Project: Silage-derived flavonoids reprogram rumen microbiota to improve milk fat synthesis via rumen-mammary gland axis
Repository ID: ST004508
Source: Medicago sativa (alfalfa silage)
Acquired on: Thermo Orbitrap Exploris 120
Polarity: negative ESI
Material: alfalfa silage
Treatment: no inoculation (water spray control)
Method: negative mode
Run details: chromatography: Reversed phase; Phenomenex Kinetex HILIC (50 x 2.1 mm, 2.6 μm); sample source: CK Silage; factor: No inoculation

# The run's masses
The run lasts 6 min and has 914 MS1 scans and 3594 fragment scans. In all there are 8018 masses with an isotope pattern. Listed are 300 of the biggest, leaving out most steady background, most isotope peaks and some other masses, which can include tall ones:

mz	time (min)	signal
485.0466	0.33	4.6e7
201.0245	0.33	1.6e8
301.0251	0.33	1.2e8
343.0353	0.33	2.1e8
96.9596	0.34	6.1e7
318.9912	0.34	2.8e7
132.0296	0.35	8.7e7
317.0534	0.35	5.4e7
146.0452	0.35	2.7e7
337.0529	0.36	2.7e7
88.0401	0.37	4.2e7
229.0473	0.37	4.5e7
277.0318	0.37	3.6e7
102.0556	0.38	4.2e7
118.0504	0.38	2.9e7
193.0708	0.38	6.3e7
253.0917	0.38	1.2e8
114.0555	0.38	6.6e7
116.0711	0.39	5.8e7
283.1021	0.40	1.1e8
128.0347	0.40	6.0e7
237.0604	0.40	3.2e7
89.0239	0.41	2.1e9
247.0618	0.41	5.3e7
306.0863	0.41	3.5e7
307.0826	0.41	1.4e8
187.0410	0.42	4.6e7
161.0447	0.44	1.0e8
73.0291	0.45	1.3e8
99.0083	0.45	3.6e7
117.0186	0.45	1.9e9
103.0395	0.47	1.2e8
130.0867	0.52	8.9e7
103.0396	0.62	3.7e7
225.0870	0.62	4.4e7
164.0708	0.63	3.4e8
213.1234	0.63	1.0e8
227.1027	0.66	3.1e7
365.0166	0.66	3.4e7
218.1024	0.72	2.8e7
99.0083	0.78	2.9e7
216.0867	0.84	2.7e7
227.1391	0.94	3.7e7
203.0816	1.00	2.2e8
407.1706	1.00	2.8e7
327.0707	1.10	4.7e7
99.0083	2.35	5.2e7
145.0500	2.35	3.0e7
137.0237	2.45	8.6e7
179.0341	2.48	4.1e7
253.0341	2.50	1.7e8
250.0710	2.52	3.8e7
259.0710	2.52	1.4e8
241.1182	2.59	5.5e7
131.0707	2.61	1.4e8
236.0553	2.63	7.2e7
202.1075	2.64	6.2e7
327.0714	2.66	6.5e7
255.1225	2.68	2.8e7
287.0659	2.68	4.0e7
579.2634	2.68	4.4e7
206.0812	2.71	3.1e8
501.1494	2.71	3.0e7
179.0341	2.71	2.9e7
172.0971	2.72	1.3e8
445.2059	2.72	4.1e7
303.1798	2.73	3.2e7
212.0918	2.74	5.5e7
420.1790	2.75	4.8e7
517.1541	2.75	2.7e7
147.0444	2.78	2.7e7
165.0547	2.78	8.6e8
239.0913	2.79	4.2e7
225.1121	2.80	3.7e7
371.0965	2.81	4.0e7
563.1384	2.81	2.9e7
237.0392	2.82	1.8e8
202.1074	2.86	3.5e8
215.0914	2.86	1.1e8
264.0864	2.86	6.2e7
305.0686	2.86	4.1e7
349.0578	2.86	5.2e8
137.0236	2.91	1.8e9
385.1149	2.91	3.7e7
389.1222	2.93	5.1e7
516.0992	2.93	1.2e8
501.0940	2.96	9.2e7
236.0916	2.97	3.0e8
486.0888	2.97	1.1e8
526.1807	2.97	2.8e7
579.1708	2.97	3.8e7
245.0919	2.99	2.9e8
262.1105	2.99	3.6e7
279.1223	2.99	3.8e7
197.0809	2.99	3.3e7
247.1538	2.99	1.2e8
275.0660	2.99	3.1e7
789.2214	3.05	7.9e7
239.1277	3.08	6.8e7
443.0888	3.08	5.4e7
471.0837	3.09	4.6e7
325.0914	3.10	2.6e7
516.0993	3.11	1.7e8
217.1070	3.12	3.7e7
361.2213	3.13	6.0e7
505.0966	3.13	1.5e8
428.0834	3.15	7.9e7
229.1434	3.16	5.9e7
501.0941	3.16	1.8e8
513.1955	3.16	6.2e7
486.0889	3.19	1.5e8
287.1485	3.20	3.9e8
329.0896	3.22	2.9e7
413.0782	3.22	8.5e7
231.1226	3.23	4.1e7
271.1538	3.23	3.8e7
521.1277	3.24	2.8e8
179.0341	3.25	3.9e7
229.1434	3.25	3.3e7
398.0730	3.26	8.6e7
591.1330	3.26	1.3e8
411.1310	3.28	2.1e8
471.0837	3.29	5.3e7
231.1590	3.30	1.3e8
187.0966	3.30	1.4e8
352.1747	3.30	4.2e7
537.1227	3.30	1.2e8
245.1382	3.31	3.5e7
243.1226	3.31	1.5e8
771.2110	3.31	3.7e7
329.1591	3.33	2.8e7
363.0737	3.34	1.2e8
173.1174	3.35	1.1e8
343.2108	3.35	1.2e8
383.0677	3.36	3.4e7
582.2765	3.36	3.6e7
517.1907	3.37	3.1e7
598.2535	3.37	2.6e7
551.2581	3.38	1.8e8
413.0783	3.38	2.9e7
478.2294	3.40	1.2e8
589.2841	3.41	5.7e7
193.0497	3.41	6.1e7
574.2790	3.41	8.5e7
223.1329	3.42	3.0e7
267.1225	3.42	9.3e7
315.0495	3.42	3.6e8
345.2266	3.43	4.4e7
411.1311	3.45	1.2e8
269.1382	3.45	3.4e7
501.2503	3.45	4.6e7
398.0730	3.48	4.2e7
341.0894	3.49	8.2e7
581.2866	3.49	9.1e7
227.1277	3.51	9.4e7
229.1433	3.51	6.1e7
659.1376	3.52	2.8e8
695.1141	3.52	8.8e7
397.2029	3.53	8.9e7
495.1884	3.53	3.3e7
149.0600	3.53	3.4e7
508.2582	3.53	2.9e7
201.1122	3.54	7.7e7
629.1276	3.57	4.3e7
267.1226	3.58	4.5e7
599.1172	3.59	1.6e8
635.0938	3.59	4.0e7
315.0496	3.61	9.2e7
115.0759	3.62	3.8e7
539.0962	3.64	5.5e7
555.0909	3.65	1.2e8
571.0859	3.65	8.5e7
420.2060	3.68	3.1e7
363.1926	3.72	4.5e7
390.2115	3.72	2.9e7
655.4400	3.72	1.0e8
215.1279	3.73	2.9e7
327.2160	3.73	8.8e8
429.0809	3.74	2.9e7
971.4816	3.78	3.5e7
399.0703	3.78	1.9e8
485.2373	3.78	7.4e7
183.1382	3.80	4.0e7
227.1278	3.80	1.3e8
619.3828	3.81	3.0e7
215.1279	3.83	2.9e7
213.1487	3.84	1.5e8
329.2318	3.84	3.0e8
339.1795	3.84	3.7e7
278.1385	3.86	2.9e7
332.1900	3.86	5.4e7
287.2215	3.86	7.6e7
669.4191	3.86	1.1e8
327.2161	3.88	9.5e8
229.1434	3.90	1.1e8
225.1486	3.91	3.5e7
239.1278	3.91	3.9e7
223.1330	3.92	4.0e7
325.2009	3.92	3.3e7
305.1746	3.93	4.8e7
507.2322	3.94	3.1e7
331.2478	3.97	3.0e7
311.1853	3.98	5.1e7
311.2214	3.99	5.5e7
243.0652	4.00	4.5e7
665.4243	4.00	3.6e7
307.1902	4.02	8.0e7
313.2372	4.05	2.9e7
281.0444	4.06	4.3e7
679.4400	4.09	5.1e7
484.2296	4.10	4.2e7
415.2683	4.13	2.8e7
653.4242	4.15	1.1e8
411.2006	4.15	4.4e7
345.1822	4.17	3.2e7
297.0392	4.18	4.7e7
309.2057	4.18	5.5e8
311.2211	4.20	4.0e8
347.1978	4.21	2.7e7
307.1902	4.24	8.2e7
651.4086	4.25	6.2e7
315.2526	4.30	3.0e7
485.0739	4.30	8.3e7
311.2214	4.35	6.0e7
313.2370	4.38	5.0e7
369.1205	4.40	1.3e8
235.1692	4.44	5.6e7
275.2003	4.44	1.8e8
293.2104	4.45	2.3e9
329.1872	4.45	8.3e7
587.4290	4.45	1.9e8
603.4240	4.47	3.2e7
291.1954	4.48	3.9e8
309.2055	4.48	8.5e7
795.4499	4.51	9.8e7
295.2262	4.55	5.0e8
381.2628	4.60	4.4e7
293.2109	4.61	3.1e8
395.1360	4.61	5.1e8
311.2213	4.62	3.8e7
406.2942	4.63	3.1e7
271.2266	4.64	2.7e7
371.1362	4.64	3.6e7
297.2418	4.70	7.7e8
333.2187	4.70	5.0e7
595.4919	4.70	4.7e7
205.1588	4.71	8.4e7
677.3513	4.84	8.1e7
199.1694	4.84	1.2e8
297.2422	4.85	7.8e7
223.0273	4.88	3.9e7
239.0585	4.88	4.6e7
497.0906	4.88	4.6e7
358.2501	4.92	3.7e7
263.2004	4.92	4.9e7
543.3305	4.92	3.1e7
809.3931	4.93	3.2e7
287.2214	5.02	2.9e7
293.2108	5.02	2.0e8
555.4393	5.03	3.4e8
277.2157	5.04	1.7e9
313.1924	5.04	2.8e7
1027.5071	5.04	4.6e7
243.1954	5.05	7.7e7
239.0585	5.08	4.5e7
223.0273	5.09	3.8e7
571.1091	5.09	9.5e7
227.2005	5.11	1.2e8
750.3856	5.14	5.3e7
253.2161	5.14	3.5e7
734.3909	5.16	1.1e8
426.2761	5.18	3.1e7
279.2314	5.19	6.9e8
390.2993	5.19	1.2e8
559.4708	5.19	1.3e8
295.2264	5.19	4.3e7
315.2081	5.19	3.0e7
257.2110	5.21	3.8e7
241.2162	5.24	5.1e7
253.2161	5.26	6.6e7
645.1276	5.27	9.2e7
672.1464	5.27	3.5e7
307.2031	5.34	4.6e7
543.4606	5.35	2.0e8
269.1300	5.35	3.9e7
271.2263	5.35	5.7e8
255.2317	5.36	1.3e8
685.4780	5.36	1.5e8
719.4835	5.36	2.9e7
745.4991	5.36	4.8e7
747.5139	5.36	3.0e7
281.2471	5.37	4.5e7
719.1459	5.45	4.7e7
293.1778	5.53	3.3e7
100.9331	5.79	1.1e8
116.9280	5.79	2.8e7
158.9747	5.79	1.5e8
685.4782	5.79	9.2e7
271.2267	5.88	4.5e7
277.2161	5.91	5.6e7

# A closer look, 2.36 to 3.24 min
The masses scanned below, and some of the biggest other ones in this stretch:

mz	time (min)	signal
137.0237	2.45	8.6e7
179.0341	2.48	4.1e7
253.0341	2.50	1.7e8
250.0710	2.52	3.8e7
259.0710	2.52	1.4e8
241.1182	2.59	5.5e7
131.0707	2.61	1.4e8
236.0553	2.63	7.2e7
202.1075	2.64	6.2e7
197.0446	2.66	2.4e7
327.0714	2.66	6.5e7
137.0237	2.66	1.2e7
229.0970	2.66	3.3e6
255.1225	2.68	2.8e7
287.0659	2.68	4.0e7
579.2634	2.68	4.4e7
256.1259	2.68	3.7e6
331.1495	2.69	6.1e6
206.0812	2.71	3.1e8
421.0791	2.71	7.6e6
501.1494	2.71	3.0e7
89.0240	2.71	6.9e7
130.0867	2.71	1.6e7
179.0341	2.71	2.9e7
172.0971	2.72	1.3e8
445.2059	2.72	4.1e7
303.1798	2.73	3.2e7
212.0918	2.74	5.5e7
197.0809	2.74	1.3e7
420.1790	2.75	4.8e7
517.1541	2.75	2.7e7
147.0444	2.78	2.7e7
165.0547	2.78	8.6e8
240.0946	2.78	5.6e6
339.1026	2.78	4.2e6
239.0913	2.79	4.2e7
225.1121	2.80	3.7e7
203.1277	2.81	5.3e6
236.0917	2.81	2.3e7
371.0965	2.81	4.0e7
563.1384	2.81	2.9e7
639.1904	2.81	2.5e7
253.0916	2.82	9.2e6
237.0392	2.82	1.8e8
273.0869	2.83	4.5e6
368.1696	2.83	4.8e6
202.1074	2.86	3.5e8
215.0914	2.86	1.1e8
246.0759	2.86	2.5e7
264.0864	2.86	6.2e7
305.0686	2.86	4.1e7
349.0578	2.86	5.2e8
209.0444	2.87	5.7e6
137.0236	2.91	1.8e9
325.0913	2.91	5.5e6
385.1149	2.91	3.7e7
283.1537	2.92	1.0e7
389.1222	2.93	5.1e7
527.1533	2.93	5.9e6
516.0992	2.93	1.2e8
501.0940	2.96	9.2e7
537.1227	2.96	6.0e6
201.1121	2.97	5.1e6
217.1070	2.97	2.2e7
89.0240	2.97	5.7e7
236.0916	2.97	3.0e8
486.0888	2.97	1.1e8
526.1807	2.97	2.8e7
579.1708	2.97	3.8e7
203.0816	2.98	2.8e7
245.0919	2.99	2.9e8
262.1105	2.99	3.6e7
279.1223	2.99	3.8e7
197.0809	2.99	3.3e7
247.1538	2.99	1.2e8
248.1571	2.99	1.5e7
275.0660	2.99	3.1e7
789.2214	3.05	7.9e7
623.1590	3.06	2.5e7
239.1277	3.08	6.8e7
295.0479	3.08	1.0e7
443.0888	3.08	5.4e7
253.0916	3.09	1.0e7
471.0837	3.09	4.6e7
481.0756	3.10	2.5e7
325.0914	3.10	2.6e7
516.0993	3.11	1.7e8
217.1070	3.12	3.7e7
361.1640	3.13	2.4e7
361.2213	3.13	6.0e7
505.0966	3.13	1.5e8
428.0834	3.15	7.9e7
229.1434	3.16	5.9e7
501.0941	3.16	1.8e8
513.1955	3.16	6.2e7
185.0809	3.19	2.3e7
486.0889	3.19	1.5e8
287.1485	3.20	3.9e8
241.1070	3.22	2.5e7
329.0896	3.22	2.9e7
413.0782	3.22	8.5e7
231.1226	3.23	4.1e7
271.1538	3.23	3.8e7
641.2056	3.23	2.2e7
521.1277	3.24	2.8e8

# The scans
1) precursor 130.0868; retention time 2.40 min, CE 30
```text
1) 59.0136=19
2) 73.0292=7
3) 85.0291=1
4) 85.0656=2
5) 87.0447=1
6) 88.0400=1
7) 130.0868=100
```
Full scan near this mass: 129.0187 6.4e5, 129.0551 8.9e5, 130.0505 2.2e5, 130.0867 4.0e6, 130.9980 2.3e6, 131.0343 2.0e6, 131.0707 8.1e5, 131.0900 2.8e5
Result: Composition C6H12NO2-; not identified further. (p = 1.00).
Fragment ions: 59.0136 C2H3O2-; 73.0292 C3H5O2-; 85.0291 C4H5O2-; 85.0656 C5H9O-; 87.0447 C4H7O2-; 88.0400 C3H6NO2-; 130.0868 precursor

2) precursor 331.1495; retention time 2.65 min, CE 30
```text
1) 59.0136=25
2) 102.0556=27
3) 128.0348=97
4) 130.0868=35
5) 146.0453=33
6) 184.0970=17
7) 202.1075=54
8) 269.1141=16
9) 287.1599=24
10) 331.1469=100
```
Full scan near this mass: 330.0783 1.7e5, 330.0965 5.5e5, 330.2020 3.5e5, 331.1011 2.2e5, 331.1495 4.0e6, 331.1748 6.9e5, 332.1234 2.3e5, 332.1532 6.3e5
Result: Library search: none. Candidate ion formulas, none certain: C14H23N2O7-, score 0.70. Assuming C14H23N2O7-: assigned ions: 287.1599 C13H23N2O5-, 269.1141 C12H17N2O5-, 202.1075 C9H16NO4-, 184.0970 C9H14NO3-, 146.0453 C5H8NO4-, 130.0868 C6H12NO2-, 128.0348 C5H6NO3-, 102.0556 C4H8NO2-, 59.0136 C2H3O2-. Neutral losses: CO2 to 287.1599, C5H7NO3 to 202.1075.

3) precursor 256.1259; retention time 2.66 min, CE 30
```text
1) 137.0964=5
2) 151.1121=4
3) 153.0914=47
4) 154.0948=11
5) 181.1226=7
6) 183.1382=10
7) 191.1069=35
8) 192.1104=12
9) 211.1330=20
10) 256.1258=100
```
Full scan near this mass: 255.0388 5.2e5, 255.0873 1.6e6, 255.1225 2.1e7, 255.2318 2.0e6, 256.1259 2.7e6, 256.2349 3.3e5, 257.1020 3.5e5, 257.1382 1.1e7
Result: Composition C13H19O5-; not identified further. What was isolated is the M+1 isotope of that ion. (p = 0.95)

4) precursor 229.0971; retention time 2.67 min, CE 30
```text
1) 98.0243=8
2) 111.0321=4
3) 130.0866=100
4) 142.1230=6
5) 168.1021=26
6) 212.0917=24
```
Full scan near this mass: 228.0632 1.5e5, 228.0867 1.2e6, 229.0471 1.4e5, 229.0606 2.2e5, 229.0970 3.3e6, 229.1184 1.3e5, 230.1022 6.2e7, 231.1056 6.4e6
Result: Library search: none. No confident formula. By mass alone: 98.0243 C4H4NO2-.

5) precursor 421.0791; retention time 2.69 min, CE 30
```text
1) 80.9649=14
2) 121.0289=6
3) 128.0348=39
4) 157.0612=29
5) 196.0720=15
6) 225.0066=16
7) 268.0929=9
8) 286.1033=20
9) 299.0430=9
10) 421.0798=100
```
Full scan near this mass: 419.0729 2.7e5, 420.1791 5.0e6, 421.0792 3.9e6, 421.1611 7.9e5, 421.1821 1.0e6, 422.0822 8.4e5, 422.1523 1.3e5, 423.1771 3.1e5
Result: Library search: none. No confident formula. By mass alone: 157.0612 C6H9N2O3-, 128.0348 C5H6NO3-.

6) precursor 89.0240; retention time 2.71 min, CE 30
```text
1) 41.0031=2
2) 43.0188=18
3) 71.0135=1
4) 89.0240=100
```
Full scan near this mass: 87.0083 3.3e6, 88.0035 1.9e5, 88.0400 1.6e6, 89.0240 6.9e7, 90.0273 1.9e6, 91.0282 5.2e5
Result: Composition C3H5O3-; not identified further. (p = 1.00).
Fragment ions: 41.0031 C2HO-; 43.0188 C2H3O-; 71.0135 C3H3O2-; 89.0240 precursor

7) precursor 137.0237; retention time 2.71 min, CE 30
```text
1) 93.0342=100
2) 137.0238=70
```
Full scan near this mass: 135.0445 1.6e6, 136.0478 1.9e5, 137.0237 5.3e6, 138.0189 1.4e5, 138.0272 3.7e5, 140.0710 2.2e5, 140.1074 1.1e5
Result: Likely formula C7H6O3 ([M-H]-, ion C7H5O3-). (p = 0.99).
Fragment ions: 93.0342 C6H5O-; 137.0238 precursor
Ranked candidates for C7H6O3 [M-H]-: 4-Hydroxybenzoic acid, O=C(O)c1ccc(O)cc1 (0.12); Salicylic acid, O=C(O)c1ccccc1O (0.12); 3-oxocyclohexa-1,4-diene-1-carboxylic acid, O=C1C=CCC(C(=O)O)=C1 (0.03); something else (0.73)

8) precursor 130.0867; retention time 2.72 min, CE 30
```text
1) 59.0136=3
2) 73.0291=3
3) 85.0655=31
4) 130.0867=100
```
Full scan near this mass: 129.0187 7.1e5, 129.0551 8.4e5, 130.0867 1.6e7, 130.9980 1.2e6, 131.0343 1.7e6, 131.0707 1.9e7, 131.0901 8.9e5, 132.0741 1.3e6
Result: Composition C6H12NO2-; not identified further. (p = 1.00).
Fragment ions: 59.0136 C2H3O2-; 73.0291 C3H5O2-; 85.0655 C5H9O-; 130.0867 precursor

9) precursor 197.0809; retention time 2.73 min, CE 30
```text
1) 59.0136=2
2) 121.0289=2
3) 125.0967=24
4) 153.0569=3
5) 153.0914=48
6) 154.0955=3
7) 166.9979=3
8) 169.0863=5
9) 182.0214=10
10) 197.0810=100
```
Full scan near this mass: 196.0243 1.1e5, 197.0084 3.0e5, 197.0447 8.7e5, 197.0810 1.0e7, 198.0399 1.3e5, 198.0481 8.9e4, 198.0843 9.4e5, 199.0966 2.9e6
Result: Composition C10H13O4-; not identified further. (p = 1.00).
Fragment ions: 59.0136 C2H3O2-; 121.0289 C7H5O2-; 125.0967 C8H13O-; 153.0914 C9H13O2-; 169.0863 C9H13O3-; 197.0810 precursor

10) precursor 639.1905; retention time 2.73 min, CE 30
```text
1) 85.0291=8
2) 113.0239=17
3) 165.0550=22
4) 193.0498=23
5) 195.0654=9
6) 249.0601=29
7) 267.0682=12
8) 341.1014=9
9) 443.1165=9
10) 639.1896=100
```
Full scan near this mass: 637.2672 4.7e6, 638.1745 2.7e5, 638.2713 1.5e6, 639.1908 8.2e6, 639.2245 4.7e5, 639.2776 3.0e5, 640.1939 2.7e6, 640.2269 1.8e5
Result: Likely formula C29H36O16 ([M-H]-, ion C29H35O16-). (p = 0.98). Class: Lignan glycosides.
Fragment ions: 85.0291 C4H5O2-; 113.0239 C5H5O3-; 165.0550 C9H9O3-; 193.0498 C10H9O4-; 195.0654 C10H11O4-; 249.0601 C9H13O8-; 341.1014 C19H17O6-; 443.1165 C19H23O12-; 639.1896 precursor
Ranked candidates for C29H36O16 [M-H]-: COc1cc(C(O)C(CO)Oc2ccc(C=CC(=O)OCC(O)COC3OC(C(=O)O)C(O)C(O)C3O)cc2OC)ccc1O (0.43); something else (0.57)

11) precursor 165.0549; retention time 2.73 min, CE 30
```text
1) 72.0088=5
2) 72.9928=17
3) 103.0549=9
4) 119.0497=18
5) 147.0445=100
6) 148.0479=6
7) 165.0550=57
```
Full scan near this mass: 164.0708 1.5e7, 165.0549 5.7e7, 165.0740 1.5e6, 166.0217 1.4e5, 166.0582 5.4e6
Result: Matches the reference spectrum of 3-phenyllactic acid. Formula C9H10O3, ion [M-H]-, structure C(=O)(O)C(O)Cc1ccccc1. The spectrum does not separate it from Tropic acid (O=C(O)C(CO)c1ccccc1). Class: Phenylpropanoids and polyketides > Phenylpropanoic acids.
Fragment ions: 72.9928 C2HO3-; 103.0549 C8H7-; 119.0497 C8H7O-; 147.0445 C9H7O2-; 165.0550 precursor

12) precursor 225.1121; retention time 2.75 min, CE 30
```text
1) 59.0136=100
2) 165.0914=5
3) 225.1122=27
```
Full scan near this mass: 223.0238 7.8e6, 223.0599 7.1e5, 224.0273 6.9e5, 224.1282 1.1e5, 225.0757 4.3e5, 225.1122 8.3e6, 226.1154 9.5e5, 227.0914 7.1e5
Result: Composition C12H17O4-; not identified further. (p = 1.00).
Fragment ions: 59.0136 C2H3O2-; 165.0914 C10H13O2-; 225.1122 precursor

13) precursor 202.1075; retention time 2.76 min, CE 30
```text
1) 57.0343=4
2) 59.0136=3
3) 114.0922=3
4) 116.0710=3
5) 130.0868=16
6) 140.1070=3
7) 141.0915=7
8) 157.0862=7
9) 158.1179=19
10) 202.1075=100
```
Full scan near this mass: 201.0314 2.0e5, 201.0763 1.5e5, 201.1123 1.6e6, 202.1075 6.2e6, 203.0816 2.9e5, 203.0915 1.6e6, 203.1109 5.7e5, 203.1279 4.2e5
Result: Composition C9H16NO4-; not identified further. (p = 1.00). Class: Carboxylic acids and derivatives.
Fragment ions: 57.0343 C3H5O-; 59.0136 C2H3O2-; 114.0922 C6H12NO-; 116.0710 C5H10NO2-; 130.0868 C6H12NO2-; 140.1070 C8H14NO-; 141.0915 C8H13O2-; 157.0862 C8H13O3-; 158.1179 C8H16NO2-; 202.1075 precursor

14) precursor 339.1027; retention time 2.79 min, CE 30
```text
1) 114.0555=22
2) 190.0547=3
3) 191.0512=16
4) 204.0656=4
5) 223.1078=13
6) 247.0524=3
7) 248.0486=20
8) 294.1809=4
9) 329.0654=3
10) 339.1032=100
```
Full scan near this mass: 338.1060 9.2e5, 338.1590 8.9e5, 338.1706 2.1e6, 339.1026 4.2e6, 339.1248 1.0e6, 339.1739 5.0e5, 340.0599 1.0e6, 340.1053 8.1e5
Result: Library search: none. No confident formula. By mass alone: 114.0555 C5H8NO2-.

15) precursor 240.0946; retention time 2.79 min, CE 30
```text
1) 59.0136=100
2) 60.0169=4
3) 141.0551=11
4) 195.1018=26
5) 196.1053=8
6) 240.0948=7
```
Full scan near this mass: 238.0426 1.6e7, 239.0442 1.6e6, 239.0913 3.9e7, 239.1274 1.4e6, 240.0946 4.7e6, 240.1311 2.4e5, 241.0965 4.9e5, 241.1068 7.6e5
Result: Likely formula C12H16O5 ([M-H]-, ion C12H15O5-). What was isolated is the M+1 isotope of that ion. (p = 0.93)

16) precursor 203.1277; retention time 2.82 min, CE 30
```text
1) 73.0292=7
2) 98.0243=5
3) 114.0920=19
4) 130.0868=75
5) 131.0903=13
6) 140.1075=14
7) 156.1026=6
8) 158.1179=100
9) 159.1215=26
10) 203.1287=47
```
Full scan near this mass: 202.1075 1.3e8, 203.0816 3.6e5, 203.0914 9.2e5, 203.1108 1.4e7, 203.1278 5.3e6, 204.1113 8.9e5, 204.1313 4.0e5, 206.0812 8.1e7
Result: Tentative composition C10H19O4-. The spectrum may be mixed.

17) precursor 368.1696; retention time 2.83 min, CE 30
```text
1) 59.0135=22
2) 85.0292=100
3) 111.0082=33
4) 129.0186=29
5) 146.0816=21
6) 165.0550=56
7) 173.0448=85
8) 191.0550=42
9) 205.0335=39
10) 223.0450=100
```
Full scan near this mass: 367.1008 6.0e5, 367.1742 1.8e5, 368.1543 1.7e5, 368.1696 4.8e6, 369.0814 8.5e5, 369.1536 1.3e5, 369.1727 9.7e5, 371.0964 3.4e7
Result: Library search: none. No confident formula. By mass alone: 173.0448 C7H9O5-, 146.0816 C6H12NO3-, 129.0186 C5H5O4-, 111.0082 C5H3O3-, 85.0292 C4H5O2-, 59.0135 C2H3O2-.

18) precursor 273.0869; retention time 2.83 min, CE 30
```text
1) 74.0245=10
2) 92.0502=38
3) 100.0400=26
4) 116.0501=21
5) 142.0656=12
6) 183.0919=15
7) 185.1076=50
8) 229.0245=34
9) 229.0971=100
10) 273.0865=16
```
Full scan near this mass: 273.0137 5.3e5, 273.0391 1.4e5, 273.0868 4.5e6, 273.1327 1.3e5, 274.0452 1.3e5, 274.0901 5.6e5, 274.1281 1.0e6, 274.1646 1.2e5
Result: [M-H]- of C14H14N2O4; a weak lead is CC1(C(=O)O)NC(C(=O)O)Cc2c1[nH]c1ccccc21 or something close to it. (p = 0.51). Class: Harmala alkaloids.
Fragment ions: 74.0245 C2H4NO2-; 92.0502 C6H6N-; 100.0400 C4H6NO2-; 116.0501 C8H6N-; 142.0656 C10H8N-; 183.0919 C12H11N2-; 185.1076 C12H13N2-; 229.0971 C13H13N2O2-; 273.0865 precursor
Ranked candidates for C14H14N2O4 [M-H]-: CC1(C(=O)O)NC(C(=O)O)Cc2c1[nH]c1ccccc21 (0.39); something else (0.61)

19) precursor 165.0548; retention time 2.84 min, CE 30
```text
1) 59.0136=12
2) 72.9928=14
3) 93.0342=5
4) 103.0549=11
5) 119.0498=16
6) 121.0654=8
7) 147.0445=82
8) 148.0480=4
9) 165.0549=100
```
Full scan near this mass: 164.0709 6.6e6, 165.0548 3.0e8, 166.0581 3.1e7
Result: Composition C9H9O3-; not identified further. A better scan would help confirm this. (p = 0.98).
Fragment ions: 59.0136 C2H3O2-; 72.9928 C2HO3-; 93.0342 C6H5O-; 103.0549 C8H7-; 119.0498 C8H7O-; 121.0654 C8H9O-; 147.0445 C9H7O2-; 165.0549 precursor

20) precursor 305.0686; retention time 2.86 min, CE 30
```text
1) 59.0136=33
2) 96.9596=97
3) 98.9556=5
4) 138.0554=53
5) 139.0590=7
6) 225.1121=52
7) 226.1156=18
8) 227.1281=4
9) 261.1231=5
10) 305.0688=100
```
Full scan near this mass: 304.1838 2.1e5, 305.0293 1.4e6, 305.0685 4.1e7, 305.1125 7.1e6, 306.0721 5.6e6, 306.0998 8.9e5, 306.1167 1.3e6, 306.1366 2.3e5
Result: Likely formula C12H18O7S ([M-H]-, ion C12H17O7S-). A better scan would help confirm this. (p = 0.87).
Fragment ions: 59.0136 C2H3O2-; 96.9596 HO4S-; 225.1121 C12H17O4-; 305.0688 precursor

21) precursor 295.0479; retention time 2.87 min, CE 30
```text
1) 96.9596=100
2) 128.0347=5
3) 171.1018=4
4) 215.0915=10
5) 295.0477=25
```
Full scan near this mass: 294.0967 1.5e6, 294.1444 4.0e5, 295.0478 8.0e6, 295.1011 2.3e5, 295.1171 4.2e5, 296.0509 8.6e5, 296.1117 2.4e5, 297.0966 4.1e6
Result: Likely formula C10H16O8S ([M-H]-, ion C10H15O8S-). (p = 0.99).
Fragment ions: 96.9596 HO4S-; 171.1018 C9H15O3-; 215.0915 C10H15O5-; 295.0477 precursor

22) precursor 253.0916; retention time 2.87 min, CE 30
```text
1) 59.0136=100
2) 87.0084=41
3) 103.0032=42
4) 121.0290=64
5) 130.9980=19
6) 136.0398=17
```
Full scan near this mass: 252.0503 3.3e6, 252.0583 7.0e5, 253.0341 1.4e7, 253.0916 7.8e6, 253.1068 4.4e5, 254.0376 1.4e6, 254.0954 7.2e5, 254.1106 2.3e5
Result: Composition C9H17O8-; not identified further. (p = 0.99).
Fragment ions: 59.0136 C2H3O2-; 87.0084 C3H3O3-; 103.0032 C3H3O4-; 121.0290 C7H5O2-; 130.9980 C4H3O5-

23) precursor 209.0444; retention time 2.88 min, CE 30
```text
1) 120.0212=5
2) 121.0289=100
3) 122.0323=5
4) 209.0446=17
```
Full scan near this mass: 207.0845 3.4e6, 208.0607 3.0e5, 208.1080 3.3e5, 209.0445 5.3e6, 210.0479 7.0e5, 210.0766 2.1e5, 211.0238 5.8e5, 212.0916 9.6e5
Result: Tentatively 4-[(2-hydroxyethoxy)carbonyl]benzoic acid, O=C(O)c1ccc(C(=O)OCCO)cc1 (C10H10O5, [M-H]-). (p = 0.51). Class: Benzene and substituted derivatives.
Fragment ions: 121.0289 C7H5O2-; 209.0446 precursor
Ranked candidates for C10H10O5 [M-H]-: 4-[(2-hydroxyethoxy)carbonyl]benzoic acid, O=C(O)c1ccc(C(=O)OCCO)cc1 (0.51); something else (0.49)

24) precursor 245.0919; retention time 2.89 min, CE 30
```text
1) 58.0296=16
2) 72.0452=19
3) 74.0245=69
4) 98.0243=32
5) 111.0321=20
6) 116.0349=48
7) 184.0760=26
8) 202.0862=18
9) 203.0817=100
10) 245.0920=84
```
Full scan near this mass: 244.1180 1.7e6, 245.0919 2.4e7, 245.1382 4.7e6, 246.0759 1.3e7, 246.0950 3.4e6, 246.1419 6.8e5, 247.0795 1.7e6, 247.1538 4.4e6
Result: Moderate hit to N-Acetyltryptophan, N(=C(C)O)C(Cc1c[nH]c2ccccc12)C(=O)O; C13H14N2O3 as [M-H]-. The formula is firmer than the structure. Belongs to Organic acids and derivatives / Carboxylic acids and derivatives.
Fragment ions: 58.0296 C2H4NO-; 72.0452 C3H6NO-; 74.0245 C2H4NO2-; 98.0243 C4H4NO2-; 116.0349 C4H6NO3-; 203.0817 C11H11N2O2-; 245.0920 precursor

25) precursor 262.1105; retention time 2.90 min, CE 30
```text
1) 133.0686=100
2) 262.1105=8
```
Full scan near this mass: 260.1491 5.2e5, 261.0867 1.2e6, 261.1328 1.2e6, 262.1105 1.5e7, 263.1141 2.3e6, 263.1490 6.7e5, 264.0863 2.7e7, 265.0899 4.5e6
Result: Likely formula C11H21NO4S ([M-H]-, ion C11H20NO4S-). (p = 0.99). Class: Carboxylic acids and derivatives.
Fragment ions: 133.0686 C6H13OS-; 262.1105 precursor
Ranked candidates for C11H21NO4S [M-H]-: 2-acetamido-3-(6-hydroxyhexylsulfanyl)propanoic acid, CC(=O)NC(CSCCCCCCO)C(=O)O (0.46); something else (0.54)

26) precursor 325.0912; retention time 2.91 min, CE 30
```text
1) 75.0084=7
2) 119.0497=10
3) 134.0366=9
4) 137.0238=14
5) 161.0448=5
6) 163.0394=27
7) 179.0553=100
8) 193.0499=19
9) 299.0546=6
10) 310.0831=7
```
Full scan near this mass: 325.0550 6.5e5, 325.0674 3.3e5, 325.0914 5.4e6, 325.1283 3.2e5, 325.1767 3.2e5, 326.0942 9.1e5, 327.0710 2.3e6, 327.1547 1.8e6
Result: Likely formula C15H18O8 ([M-H]-, ion C15H17O8-). (p = 0.99).
Fragment ions: 75.0084 C2H3O3-; 119.0497 C8H7O-; 137.0238 C7H5O3-; 161.0448 C6H9O5-; 163.0394 C9H7O3-; 179.0553 C6H11O6-; 193.0499 C10H9O4-

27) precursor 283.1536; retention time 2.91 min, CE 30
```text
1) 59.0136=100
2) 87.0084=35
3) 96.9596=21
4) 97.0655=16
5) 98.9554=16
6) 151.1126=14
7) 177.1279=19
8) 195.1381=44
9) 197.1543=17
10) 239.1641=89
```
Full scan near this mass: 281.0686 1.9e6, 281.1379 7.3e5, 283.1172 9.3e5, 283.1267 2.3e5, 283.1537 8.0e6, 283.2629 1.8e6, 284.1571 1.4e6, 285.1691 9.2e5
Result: Composition C15H23O5-; not identified further. (p = 1.00).
Fragment ions: 59.0136 C2H3O2-; 87.0084 C3H3O3-; 97.0655 C6H9O-; 151.1126 C10H15O-; 177.1279 C12H17O-; 195.1381 C12H19O2-; 197.1543 C12H21O2-; 239.1641 C14H23O3-

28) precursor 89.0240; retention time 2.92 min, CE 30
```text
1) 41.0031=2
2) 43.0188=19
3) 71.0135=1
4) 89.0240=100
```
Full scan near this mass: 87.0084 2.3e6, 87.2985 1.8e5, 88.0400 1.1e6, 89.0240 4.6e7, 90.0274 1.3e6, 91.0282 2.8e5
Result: Composition C3H5O3-; not identified further. (p = 1.00).
Fragment ions: 41.0031 C2HO-; 43.0188 C2H3O-; 71.0135 C3H3O2-; 89.0240 precursor

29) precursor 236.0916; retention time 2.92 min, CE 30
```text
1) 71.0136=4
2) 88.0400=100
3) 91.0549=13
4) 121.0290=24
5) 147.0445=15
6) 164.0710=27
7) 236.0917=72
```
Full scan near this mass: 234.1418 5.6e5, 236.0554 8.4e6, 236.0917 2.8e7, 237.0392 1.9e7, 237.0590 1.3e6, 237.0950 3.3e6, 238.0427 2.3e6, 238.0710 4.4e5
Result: N-lactoyl-phenylalanine, C12H15NO4, [M-H]-, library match (level 2). SMILES c1ccc(CC(NC(=O)C(C)O)C(=O)O)cc1 A positional isomer or stereoisomer could give the same spectrum. Compound class: Carboxylic acids and derivatives.
Fragment ions: 71.0136 C3H3O2-; 88.0400 C3H6NO2-; 91.0549 C7H7- (piece *Cc1ccccc1); 147.0445 C9H7O2- (piece *C(Cc1ccccc1)C(=O)O); 164.0710 C9H10NO2- (piece *NC(Cc1ccccc1)C(=O)O); 236.0917 precursor

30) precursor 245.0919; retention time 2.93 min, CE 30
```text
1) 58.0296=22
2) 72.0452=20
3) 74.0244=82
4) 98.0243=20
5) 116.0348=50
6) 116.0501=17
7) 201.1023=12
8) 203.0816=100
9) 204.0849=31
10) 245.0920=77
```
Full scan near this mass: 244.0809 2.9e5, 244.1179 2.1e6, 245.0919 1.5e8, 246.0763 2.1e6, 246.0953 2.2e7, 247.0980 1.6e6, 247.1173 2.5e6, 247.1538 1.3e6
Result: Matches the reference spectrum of N-Acetyltryptophan. Formula C13H14N2O3, ion [M-H]-, structure CC(O)=NC(Cc1c[nH]c2ccccc12)C(=O)O. (Carboxylic acids and derivatives).
Fragment ions: 58.0296 C2H4NO-; 72.0452 C3H6NO-; 74.0244 C2H4NO2- glycinate; 98.0243 C4H4NO2-; 116.0348 C4H6NO3- (piece *C(N=C(C)O)C(=O)O); 116.0501 C8H6N- (piece *c1c[nH]c2ccccc12); 201.1023 C12H13N2O-; 203.0816 C11H11N2O2-; 245.0920 precursor

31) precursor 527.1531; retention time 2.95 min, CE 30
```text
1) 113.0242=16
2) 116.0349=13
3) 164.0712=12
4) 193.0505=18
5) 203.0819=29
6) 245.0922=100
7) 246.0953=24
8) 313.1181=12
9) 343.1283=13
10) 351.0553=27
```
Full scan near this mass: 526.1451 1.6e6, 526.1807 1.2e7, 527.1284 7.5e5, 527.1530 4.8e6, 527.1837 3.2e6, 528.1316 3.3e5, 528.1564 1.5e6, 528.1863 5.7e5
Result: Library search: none. No confident formula. By mass alone: 116.0349 C4H6NO3-, 113.0242 C5H5O3-.

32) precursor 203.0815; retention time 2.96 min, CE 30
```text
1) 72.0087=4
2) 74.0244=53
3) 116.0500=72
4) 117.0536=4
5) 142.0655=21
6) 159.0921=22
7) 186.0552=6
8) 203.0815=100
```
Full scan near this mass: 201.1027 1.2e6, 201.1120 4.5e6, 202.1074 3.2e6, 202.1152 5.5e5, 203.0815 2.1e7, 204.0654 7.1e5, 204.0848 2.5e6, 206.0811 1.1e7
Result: Elutes with scan 30, which has this ion among its fragments, so it may be a piece broken off in the ion source. Going by this scan only: Neutral formula C11H12N2O2 ([M-H]-); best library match Tryptophan, SMILES c1cccc2c(CC(N)C(=O)O)c[nH]c12. Isomers are not excluded. Belongs to Organoheterocyclic compounds / Indoles and derivatives.
Fragment ions: 72.0087 C2H2NO2-; 74.0244 C2H4NO2- glycinate; 116.0500 C8H6N- (piece *c1c[nH]c2ccccc12); 142.0655 C10H8N-; 159.0921 C10H11N2-; 186.0552 C11H8NO2-; 203.0815 precursor

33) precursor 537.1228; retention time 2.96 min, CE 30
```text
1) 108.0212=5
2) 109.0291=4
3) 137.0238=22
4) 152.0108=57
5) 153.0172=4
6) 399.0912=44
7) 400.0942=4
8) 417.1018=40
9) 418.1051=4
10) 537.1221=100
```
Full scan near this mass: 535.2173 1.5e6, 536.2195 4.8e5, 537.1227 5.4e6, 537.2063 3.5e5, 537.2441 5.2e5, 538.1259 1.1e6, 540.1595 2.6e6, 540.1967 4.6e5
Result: Composition C24H25O14-; not identified further. (p = 0.99).
Fragment ions: 109.0291 C6H5O2-; 137.0238 C7H5O3-; 152.0108 C7H4O4-•; 399.0912 C17H19O11-; 417.1018 C17H21O12-; 537.1221 precursor

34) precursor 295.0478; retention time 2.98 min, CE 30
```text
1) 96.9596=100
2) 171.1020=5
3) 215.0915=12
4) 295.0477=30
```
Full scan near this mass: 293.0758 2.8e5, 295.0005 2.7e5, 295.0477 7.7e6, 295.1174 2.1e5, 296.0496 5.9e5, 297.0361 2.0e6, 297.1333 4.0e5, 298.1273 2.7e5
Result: Likely formula C10H16O8S ([M-H]-, ion C10H15O8S-). (p = 0.99).
Fragment ions: 96.9596 HO4S-; 171.1020 C9H15O3-; 215.0915 C10H15O5-; 295.0477 precursor

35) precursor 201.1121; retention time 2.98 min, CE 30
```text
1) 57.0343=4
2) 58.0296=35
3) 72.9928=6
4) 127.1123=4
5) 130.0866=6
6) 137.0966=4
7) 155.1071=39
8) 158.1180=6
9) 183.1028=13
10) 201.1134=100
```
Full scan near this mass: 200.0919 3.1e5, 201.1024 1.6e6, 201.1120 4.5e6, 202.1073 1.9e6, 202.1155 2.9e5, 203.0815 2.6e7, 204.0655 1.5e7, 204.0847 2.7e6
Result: Composition C10H17O4-; not identified further. (p = 0.99).
Fragment ions: 57.0343 C3H5O-; 72.9928 C2HO3-; 127.1123 C8H15O-; 137.0966 C9H13O-; 155.1071 C9H15O2-; 183.1028 C10H15O3-; 201.1134 precursor

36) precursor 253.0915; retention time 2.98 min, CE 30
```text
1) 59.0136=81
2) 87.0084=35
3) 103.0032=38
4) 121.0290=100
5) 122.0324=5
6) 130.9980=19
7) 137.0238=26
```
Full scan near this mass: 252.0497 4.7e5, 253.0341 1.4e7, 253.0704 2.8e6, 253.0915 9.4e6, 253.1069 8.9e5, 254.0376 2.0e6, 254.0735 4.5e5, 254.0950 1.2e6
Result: Composition C9H17O8-; not identified further. (p = 0.99).
Fragment ions: 59.0136 C2H3O2-; 87.0084 C3H3O3-; 103.0032 C3H3O4-; 121.0290 C7H5O2-; 130.9980 C4H3O5-; 137.0238 C7H5O3-

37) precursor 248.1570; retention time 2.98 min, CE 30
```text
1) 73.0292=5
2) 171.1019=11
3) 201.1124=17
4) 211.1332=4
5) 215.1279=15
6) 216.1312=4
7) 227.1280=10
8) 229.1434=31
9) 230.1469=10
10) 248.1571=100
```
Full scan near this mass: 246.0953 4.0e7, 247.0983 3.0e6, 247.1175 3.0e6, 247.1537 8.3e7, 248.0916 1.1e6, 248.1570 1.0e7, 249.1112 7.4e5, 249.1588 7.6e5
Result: Tentative composition C12H23O5-. What was isolated is the M+1 isotope of that ion. (p = 0.70)

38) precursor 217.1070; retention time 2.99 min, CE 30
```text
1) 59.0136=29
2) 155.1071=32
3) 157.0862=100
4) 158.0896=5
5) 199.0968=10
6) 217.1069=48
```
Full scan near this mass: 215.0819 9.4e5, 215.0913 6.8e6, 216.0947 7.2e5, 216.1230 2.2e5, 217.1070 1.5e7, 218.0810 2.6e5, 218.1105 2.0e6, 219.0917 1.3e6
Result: Composition C10H17O5-; not identified further. (p = 1.00).
Fragment ions: 59.0136 C2H3O2-; 155.1071 C9H15O2-; 157.0862 C8H13O3-; 199.0968 C10H15O4-; 217.1069 precursor

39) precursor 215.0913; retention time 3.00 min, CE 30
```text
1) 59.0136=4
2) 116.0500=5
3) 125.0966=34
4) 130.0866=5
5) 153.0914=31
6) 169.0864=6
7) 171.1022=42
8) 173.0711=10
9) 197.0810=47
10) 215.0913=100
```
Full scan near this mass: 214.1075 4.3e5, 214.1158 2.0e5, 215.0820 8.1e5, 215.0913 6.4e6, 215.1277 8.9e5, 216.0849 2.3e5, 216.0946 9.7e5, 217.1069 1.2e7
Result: Composition C10H15O5-; not identified further. (p = 1.00).
Fragment ions: 59.0136 C2H3O2-; 125.0966 C8H13O-; 153.0914 C9H13O2-; 169.0864 C9H13O3-; 171.1022 C9H15O3-; 197.0810 C10H13O4-; 215.0913 precursor

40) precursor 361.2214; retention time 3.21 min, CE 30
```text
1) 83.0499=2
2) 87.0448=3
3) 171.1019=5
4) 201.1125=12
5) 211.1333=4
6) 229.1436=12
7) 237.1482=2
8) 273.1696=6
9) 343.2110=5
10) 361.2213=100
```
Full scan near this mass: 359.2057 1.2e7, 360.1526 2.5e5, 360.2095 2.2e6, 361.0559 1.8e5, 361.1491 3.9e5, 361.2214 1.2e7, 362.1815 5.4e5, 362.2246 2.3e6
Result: Likely formula C18H34O7 ([M-H]-, ion C18H33O7-). (p = 0.99).
Fragment ions: 83.0499 C5H7O-; 87.0448 C4H7O2-; 171.1019 C9H15O3-; 201.1125 C10H17O4-; 211.1333 C12H19O3-; 229.1436 C12H21O4-; 273.1696 C14H25O5-; 343.2110 C18H31O6-; 361.2213 precursor

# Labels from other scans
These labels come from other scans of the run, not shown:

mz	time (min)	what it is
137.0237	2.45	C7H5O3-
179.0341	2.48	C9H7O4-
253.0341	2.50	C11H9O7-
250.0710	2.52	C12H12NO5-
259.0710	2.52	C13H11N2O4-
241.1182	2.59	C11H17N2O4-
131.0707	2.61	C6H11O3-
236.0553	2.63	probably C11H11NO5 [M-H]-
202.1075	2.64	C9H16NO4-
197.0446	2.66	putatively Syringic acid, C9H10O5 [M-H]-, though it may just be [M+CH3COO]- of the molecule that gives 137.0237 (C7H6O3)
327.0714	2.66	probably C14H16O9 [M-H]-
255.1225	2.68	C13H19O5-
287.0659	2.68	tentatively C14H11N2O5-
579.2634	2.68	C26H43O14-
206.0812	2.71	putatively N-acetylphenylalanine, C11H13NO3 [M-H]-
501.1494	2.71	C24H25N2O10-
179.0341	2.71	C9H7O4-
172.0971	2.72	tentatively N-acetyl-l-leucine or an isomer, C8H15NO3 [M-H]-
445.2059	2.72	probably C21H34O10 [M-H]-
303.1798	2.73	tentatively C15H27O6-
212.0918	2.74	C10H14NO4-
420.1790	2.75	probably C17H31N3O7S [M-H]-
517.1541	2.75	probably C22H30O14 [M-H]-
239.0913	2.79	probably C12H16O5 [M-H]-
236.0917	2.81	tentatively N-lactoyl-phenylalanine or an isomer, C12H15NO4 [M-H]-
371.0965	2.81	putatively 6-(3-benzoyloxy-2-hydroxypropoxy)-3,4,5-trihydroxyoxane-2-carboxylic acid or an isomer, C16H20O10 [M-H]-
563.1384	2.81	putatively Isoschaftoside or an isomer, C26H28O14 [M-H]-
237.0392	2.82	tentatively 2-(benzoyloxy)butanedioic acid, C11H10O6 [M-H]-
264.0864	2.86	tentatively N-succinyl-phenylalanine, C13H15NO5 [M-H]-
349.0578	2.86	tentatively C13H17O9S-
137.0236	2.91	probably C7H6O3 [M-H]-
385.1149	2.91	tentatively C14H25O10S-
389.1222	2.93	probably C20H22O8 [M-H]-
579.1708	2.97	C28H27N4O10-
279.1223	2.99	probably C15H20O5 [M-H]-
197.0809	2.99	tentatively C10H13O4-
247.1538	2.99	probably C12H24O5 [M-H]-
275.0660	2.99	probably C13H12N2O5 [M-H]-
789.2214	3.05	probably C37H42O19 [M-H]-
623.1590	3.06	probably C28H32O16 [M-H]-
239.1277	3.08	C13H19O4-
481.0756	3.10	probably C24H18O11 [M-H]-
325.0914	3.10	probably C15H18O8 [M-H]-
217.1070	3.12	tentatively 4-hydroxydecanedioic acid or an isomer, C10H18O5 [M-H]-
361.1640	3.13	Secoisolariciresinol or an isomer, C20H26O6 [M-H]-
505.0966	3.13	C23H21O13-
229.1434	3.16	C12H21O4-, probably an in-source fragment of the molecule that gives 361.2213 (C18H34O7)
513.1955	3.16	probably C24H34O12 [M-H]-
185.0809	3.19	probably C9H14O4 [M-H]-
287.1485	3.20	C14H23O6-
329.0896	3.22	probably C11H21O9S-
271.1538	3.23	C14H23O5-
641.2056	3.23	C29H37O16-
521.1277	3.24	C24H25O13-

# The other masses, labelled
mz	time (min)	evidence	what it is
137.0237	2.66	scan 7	probably C7H6O3 [M-H]-
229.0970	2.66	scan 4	unlabelled
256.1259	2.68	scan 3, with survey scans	probably an isotope peak of 255.1225
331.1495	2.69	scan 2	unlabelled
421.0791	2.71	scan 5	unlabelled
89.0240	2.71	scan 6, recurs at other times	C3H5O3- (perhaps background, or a peak's tail)
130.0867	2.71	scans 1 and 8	C6H12NO2-
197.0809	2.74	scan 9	C10H13O4-
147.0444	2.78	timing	probably [M-H-H2O]- of the molecule that gives 165.0547 (putatively 3-phenyllactic acid or an isomer)
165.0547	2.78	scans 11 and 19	putatively 3-phenyllactic acid or an isomer, C9H10O3 [M-H]-
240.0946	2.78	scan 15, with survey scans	probably an isotope peak of 239.0913
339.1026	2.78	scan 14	unlabelled
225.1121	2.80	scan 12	C12H17O4-
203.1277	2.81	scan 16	tentatively C10H19O4- (the spectrum may be mixed)
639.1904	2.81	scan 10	probably C29H36O16 [M-H]-
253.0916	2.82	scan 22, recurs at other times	C9H17O8- (perhaps background, or a peak's tail)
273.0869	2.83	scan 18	tentatively CC1(C(=O)O)NC(C(=O)O)Cc2c1[nH]c1ccccc21 or an isomer, C14H14N2O4 [M-H]-
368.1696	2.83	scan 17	unlabelled
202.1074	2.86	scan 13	C9H16NO4-
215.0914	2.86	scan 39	C10H15O5-
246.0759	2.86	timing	probably [M-H-H2O]- of the molecule that gives 264.0864 (tentatively N-succinyl-phenylalanine)
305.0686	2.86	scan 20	probably C12H18O7S [M-H]-
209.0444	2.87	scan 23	tentatively 4-[(2-hydroxyethoxy)carbonyl]benzoic acid, C10H10O5 [M-H]-, usually a lab contaminant
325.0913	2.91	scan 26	probably C15H18O8 [M-H]-
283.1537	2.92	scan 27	C15H23O5-
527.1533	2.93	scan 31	unlabelled
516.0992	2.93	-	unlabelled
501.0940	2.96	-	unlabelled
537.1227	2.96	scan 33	C24H25O14-
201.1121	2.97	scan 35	C10H17O4-
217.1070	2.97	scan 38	C10H17O5-
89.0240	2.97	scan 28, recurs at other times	C3H5O3- (perhaps background, or a peak's tail)
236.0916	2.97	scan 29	putatively N-lactoyl-phenylalanine, C12H15NO4 [M-H]-
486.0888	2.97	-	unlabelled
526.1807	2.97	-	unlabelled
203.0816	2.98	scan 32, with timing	putatively Tryptophan, C11H12N2O2 [M-H]-, though it may just be an in-source fragment of the molecule that gives 245.0919 (putatively N-Acetyltryptophan)
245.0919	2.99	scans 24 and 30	putatively N-Acetyltryptophan, C13H14N2O3 [M-H]-
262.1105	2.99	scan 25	probably C11H21NO4S [M-H]-
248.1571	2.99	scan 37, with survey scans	probably an isotope peak of 247.1538
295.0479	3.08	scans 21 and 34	probably C10H16O8S [M-H]-
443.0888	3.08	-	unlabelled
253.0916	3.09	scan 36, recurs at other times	C9H17O8- (perhaps background, or a peak's tail)
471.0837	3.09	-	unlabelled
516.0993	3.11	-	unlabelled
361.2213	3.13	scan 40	probably C18H34O7 [M-H]-
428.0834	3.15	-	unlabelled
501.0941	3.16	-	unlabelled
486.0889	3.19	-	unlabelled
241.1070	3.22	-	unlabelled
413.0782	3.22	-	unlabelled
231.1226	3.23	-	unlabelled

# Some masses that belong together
- At 2.78 min, 2 masses probably come from one molecule, putatively 3-phenyllactic acid or an isomer (C9H10O3): 165.0547 [M-H]- and 147.0444 [M-H-H2O]-.
- At 2.86 min, 2 masses probably come from one molecule, tentatively N-succinyl-phenylalanine (C13H15NO5): 264.0864 [M-H]- and 246.0759 [M-H-H2O]-.
- At 3.13 min, 2 masses probably come from one molecule, C18H34O7: 361.2213 [M-H]- and 229.1434 fragment.